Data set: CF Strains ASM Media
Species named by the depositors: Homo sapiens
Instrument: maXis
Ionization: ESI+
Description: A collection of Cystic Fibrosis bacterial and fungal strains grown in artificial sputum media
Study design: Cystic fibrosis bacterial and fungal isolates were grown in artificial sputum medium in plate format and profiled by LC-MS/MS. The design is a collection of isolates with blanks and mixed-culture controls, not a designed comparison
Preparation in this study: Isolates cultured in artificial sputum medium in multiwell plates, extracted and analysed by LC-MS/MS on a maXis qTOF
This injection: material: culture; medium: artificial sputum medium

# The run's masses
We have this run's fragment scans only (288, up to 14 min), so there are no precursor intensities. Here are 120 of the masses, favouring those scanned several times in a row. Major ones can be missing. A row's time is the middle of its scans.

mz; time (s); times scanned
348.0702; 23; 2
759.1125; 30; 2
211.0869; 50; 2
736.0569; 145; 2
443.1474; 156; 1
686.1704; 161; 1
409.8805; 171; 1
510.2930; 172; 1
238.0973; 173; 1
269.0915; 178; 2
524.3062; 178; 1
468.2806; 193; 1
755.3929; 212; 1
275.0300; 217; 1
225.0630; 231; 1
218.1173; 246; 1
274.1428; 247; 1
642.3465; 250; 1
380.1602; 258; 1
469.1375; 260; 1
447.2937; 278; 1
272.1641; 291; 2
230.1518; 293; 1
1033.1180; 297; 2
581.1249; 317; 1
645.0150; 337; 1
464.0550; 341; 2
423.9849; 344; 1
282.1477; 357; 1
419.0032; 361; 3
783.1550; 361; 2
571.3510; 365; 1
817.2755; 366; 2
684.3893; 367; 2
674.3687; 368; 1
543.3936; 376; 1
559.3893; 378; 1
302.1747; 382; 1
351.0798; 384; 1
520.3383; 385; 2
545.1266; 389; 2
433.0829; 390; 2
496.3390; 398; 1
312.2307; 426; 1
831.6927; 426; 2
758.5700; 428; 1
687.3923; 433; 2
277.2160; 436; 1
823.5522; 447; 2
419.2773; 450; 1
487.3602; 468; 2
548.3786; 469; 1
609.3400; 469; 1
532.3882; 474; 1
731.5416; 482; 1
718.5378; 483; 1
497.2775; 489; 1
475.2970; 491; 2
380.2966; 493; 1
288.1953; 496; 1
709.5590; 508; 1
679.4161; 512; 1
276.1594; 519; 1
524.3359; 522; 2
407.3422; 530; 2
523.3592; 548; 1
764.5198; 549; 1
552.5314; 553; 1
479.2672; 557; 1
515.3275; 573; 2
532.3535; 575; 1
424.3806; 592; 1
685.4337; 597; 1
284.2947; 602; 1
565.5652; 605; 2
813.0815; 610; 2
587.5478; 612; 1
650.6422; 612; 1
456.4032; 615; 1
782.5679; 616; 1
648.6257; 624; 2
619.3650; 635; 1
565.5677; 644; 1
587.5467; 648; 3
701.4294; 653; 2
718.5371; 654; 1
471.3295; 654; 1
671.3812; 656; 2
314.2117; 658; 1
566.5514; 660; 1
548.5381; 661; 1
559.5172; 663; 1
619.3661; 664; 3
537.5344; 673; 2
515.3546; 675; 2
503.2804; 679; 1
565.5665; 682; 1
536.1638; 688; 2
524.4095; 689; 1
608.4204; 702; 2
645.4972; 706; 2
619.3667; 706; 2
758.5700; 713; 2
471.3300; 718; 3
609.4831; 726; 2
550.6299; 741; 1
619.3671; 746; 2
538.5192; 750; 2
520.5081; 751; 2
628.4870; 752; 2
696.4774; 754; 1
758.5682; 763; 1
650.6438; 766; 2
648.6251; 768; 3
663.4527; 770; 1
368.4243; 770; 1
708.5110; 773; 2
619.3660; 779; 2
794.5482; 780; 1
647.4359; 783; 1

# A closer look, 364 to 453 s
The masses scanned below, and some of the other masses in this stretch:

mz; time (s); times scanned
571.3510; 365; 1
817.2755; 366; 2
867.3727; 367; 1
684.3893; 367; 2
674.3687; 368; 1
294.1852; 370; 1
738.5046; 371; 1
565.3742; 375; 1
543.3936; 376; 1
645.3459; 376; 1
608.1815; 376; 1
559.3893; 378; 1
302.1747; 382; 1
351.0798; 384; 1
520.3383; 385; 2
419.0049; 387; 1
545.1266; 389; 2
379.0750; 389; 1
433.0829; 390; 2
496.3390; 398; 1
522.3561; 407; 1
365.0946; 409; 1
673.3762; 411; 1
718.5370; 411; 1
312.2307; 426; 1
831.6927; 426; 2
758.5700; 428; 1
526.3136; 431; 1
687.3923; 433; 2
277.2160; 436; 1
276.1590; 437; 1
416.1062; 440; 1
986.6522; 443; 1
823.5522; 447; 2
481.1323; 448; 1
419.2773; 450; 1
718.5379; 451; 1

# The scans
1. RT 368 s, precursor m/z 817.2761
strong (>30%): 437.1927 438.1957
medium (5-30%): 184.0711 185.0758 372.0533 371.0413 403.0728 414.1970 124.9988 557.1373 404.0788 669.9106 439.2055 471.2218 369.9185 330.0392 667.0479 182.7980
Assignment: No formula scored well. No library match.

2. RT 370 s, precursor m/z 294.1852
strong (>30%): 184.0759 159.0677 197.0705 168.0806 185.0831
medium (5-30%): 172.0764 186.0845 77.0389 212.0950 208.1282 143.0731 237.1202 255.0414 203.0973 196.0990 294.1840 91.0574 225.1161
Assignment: Low-mass fragments fit 77.0389 C6H5+. No formula scored well. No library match.

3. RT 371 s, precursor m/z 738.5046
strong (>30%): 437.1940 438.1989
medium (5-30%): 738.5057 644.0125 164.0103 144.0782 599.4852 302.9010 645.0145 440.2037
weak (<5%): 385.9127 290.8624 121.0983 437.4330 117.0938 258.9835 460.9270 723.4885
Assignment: Tentatively the lipid PE 34:2 (C39H74NO8P, [M+Na]+). Confidence 0.57.
Peak formulas, by exact mass:
- 144.0782 C8H11NNa+
- 437.4330 C29H57O2+
- 738.5057 C39H74NNaO8P+ precursor

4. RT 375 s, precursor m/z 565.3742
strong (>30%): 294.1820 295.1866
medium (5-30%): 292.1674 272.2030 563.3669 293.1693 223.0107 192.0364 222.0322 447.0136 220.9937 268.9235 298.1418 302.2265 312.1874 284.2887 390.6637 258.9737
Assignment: Best ion formula, uncertain: C36H50N2NaO2+. This ion alone may not settle the call. Some main peaks are unassigned, so the spectrum may be mixed.

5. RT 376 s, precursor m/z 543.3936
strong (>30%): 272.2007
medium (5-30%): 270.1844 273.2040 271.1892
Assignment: Best ion formula, uncertain: C36H51N2O2+. Confidence 0.82.
Peak formulas, by exact mass:
- 270.1844 C18H24NO+
- 272.2007 C18H26NO+

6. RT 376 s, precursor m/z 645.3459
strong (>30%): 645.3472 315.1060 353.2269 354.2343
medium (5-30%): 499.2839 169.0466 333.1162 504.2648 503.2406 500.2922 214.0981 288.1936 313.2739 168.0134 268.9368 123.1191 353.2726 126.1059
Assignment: Best ion formula, uncertain: C30H54NaO13+. Confidence 0.83.
Peak formulas, by exact mass:
- 169.0466 C6H10NaO4+
- 313.2739 C19H37O3+
- 499.2839 C24H44NaO9+ (C6H10O4 lost)
- 645.3472 C30H54NaO13+ precursor
Ranked candidates for C30H54O13 [M+Na]+:
- 0.10 CCCCCCCC(CC(=O)OC(CCCCC)CC(=O)O)OC1OC(C)C(O)C(O)C1OC1OC(C)C(O)C(O)C1O
- 0.10 CCCCCCC(CC(=O)O)OC(=O)CC(CCCCCC)OC1OC(C)C(O)C(O)C1OC1OC(C)C(O)C(O)C1O
- 0.05 CCCCCCCC(CC(=O)O)OC(=O)CC(CCCCC)OC1OC(C)C(O)C(O)C1OC1OC(C)C(O)C(O)C1O
- 0.75 not listed

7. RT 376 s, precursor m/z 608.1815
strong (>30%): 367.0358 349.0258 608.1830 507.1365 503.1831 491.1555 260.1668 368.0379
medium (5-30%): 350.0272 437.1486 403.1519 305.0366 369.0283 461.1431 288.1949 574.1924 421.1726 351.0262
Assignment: Mass differences fit H2S to 574.1924. No formula scored well. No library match.

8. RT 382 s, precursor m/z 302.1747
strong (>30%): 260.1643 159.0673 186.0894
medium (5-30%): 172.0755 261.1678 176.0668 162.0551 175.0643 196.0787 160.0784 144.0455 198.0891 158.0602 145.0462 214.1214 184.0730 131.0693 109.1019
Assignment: Likely formula C18H23NO3 ([M+H]+, ion C18H24NO3+). Confidence 0.74.
Peak formulas, by exact mass:
- 109.1019 C8H13+ (C10H11NO3 lost)
- 131.0693 C6H11O3+ (C12H13N lost)
- 144.0455 C9H6NO+ (C9H18O2 lost)
- 158.0602 C10H8NO+ (C8H16O2 lost)
- 162.0551 C9H8NO2+ (C9H16O lost)
- 172.0755 C11H10NO+ (C7H14O2 lost)
- 214.1214 C14H16NO+ (C4H8O2 lost)
- 260.1643 C16H22NO2+ (C2H2O lost)

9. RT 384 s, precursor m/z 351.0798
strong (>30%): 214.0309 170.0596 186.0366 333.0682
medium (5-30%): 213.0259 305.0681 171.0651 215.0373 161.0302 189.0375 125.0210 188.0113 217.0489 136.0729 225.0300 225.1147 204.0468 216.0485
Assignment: Mass differences fit H2O to 333.0682. No formula scored well. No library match.

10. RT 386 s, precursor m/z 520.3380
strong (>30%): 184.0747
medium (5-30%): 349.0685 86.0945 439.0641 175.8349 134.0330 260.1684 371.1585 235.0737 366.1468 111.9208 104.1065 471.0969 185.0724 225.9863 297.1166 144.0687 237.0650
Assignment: [M+H]+ of LPC 18:2, C26H50NO7P (rule-based lipid annotation).
Peak formulas, by exact mass:
- 104.1065 C5H14NO+

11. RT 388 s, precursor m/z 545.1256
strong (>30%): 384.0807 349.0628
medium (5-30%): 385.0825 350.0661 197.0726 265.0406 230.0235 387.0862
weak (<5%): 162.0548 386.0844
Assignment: Tentative formulas, best first: C21H25N2O15+ 0.25. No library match.

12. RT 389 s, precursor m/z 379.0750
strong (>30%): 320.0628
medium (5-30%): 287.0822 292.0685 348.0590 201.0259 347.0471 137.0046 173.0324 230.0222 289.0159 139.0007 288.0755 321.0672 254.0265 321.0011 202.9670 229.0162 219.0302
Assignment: Mass differences fit CH4O to 347.0471. No formula scored well. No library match.

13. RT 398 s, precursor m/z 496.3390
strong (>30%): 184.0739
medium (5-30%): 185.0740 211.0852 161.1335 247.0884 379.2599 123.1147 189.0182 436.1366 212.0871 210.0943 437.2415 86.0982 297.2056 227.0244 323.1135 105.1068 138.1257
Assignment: Ion formula C24H51NO7P+; adduct and structure open. Confidence 0.98. Class: Glycerophospholipids.
Peak formulas, by exact mass:
- 161.1335 C12H17+
- 184.0739 C5H15NO4P+
- 379.2599 C19H40O5P+ (C5H11NO2 lost)

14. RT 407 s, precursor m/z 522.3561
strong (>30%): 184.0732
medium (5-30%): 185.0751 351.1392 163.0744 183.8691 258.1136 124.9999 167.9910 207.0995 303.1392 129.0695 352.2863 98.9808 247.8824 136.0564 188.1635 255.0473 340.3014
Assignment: Ion formula C26H53NO7P+; adduct and structure open. Confidence 0.96. Class: Glycerophospholipids.
Peak formulas, by exact mass:
- 124.9999 C2H6O4P+
- 129.0695 C10H9+
- 163.0744 C10H11O2+
- 184.0732 C5H15NO4P+
- 188.1635 C10H22NO2+
- 340.3014 C24H38N+
- 352.2863 C21H38NO3+

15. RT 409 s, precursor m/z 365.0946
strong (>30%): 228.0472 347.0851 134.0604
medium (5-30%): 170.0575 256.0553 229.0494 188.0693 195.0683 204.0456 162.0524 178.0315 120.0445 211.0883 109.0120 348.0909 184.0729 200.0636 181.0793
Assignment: Mass differences fit H2O to 347.0851. Tentative formulas, best first: C17H15F2N2O5+ 0.37. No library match.

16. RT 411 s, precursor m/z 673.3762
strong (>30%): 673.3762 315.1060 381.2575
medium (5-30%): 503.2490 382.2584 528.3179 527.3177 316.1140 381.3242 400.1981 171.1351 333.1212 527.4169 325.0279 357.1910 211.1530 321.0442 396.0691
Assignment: Likely formula C32H58O13 ([M+Na]+, ion C32H58NaO13+). Confidence 0.77.
Peak formulas, by exact mass:
- 527.3177 C26H48NaO9+ (C6H10O4 lost)
- 673.3762 C32H58NaO13+ precursor
Ranked candidates for C32H58O13 [M+Na]+:
- 0.38 Rha-Rha-C10-C10, CCCCCCCC(CC(=O)O)OC(=O)CC(CCCCCCC)OC1OC(C)C(O)C(O)C1OC1OC(C)C(O)C(O)C1O
- 0.08 CCCCCC(C)C(CC(=O)O)OC(=O)CC(OC1OC(C)C(O)C(O)C1OC1OC(C)C(O)C(O)C1O)C(C)CCCCC
- 0.08 CCCCCCCC(CC(=O)O)OC(=O)CC(CCCCCCC)OC1OC(C)C(O)C(OC2OC(C)C(O)C(O)C2O)C1O
- 0.46 not listed

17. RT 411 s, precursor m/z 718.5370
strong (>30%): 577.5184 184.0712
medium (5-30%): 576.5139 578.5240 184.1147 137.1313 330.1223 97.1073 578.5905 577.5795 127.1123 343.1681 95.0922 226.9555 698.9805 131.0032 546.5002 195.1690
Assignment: Ion formula C39H77NO8P+; adduct and structure open. Confidence 0.94. Class: Glycerophospholipids.
Peak formulas, by exact mass:
- 127.1123 C8H15O+
- 137.1313 C10H17+
- 546.5002 C32H69NO3P+ (C7H8O5 lost)
- 576.5139 C33H71NO4P+ (C6H6O4 lost)
- 577.5184 C37H69O4+ (C2H8NO4P lost)
- 578.5905 C38H76NO2+ (CHO6P lost)

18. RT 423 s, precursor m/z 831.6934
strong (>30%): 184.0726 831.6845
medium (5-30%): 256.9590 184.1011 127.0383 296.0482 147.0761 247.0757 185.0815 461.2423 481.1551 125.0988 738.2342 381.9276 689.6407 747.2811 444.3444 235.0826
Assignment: Best ion formula, uncertain: C47H96N2O7P+. This scan alone may not settle the call.

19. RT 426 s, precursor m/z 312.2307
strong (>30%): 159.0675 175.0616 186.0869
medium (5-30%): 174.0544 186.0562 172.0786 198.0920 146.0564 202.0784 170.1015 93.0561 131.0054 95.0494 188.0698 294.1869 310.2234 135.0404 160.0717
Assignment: Best ion formula, uncertain: C21H30NO+. This scan alone may not settle the call. Some main peaks are unassigned, so the spectrum may be mixed.

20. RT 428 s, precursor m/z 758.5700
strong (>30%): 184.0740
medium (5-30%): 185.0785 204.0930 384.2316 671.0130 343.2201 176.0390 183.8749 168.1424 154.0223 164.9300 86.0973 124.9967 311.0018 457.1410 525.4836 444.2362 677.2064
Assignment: Fragments are those of a phosphatidylcholine. Mass fits PC 34:2, C42H80NO8P, as [M+H]+.
Peak formulas, by exact mass:
- 86.0973 C5H12N+
- 184.0740 C5H15NO4P+

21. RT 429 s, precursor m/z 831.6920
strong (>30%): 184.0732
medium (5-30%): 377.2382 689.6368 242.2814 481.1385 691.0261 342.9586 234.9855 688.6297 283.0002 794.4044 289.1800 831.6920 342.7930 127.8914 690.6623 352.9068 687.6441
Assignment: Tentatively the lipid SM 42:1;O3 (C47H95N2O7P, [M+H]+). Confidence 0.58.
Peak formulas, by exact mass:
- 184.0732 C5H15NO4P+
- 289.1800 C18H25O3+
- 831.6920 C47H96N2O7P+ precursor

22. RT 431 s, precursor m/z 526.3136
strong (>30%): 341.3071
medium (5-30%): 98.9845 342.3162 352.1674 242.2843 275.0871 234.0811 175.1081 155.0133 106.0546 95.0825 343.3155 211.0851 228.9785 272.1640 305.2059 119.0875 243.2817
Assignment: Tentatively the lipid LPS 18:0 (C24H48NO9P, [M+H]+). Confidence 0.58.
Peak formulas, by exact mass:
- 98.9845 H4O4P+
- 242.2843 C16H36N+
- 341.3071 C21H41O3+ (C3H8NO6P lost)

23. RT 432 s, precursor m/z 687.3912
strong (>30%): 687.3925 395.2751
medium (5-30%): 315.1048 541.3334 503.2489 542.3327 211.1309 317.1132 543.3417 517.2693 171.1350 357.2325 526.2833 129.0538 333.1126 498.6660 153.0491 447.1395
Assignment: Best ion formula, uncertain: C33H60NaO13+. Confidence 0.65.
Peak formulas, by exact mass:
- 129.0538 C6H9O3+
- 211.1309 C10H20NaO3+
- 315.1048 C12H20NaO8+
- 395.2751 C21H40NaO5+
- 541.3334 C27H50NaO9+ (C6H10O4 lost)
- 543.3417 C25H51O12+ (C8H9NaO lost)
- 687.3925 C33H60NaO13+ precursor

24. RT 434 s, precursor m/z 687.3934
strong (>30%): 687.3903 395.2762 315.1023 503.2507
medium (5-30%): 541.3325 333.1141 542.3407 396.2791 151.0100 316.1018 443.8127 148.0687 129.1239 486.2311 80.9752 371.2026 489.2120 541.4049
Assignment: Best ion formula, uncertain: C33H60NaO13+. Confidence 0.89.
Peak formulas, by exact mass:
- 315.1023 C21H15O3+
- 541.3325 C27H50NaO9+ (C6H10O4 lost)
- 541.4049 C29H58NaO7+ (C4H2O6 lost)
- 687.3903 C33H60NaO13+ precursor

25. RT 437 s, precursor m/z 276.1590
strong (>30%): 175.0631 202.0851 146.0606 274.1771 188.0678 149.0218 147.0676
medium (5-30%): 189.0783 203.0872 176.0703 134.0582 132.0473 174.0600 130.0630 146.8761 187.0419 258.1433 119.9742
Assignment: Likely formula C16H21NO3 ([M+H]+, ion C16H22NO3+). Confidence 0.90.
Peak formulas, by exact mass:
- 146.0606 C9H8NO+ (C7H14O2 lost)
- 176.0703 C10H10NO2+ (C6H12O lost)
- 202.0851 C12H12NO2+ (C4H10O lost)
Ranked candidates for C16H21NO3 [M+H]+:
- 0.11 3-hydroxy-2-(7-hydroxyheptyl)-1H-quinolin-4-one, OCCCCCCCc1nc2ccccc2c(O)c1O (in silico)
- 0.03 CCCC(O)CCCc1nc2ccccc2c(O)c1O (in silico)
- 0.86 not listed

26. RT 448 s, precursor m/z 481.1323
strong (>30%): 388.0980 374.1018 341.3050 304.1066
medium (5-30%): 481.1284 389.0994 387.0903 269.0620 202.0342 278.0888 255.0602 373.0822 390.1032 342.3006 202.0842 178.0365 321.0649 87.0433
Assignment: Low-mass fragments fit 87.0433 C4H7O2+. No formula scored well. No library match.

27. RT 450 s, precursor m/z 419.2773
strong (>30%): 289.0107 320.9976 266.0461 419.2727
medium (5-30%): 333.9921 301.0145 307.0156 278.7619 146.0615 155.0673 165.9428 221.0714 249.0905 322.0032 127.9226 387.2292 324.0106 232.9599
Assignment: No formula scored well. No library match.

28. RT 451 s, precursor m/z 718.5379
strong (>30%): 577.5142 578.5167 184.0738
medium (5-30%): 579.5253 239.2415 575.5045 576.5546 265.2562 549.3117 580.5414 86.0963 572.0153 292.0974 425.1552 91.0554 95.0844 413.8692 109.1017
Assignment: Ion formula C39H77NO8P+; adduct and structure open. Confidence 0.99. Class: Glycerophospholipids.
Peak formulas, by exact mass:
- 86.0963 C5H12N+
- 91.0554 C7H7+
- 95.0844 C7H11+
- 109.1017 C8H13+
- 184.0738 C5H15NO4P+
- 575.5045 C37H67O4+
- 578.5167 C36H68NO4+ (C3H9O4P lost)

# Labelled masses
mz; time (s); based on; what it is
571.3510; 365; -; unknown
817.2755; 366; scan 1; unknown
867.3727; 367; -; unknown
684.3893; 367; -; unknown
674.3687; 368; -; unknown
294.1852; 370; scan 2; unknown
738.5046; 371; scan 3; tentatively PE 34:2, C39H74NO8P [M+Na]+
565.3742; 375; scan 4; tentatively C36H50N2NaO2+ (the spectrum may be mixed)
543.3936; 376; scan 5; tentatively C36H51N2O2+
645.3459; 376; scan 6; tentatively C30H54NaO13+
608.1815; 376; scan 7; unknown
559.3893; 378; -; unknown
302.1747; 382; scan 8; probably C18H23NO3 [M+H]+
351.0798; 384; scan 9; unknown
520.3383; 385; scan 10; LPC 18:2, C26H50NO7P [M+H]+
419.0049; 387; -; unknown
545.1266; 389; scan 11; unknown
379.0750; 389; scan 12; unknown
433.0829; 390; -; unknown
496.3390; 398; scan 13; C24H51NO7P+
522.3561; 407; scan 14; C26H53NO7P+
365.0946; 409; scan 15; unknown
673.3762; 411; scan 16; probably C32H58O13 [M+Na]+
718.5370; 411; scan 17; C39H77NO8P+
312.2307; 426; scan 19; tentatively C21H30NO+ (the spectrum may be mixed)
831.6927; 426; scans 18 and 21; tentatively SM 42:1;O3, C47H95N2O7P [M+H]+
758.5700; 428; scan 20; PC 34:2, C42H80NO8P [M+H]+
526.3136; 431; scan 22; tentatively LPS 18:0, C24H48NO9P [M+H]+
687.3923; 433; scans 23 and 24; tentatively C33H60NaO13+
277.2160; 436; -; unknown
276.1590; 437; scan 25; probably C16H21NO3 [M+H]+
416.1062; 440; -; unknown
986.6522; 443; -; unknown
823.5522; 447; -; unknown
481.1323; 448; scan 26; unknown
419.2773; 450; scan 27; unknown
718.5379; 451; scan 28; C39H77NO8P+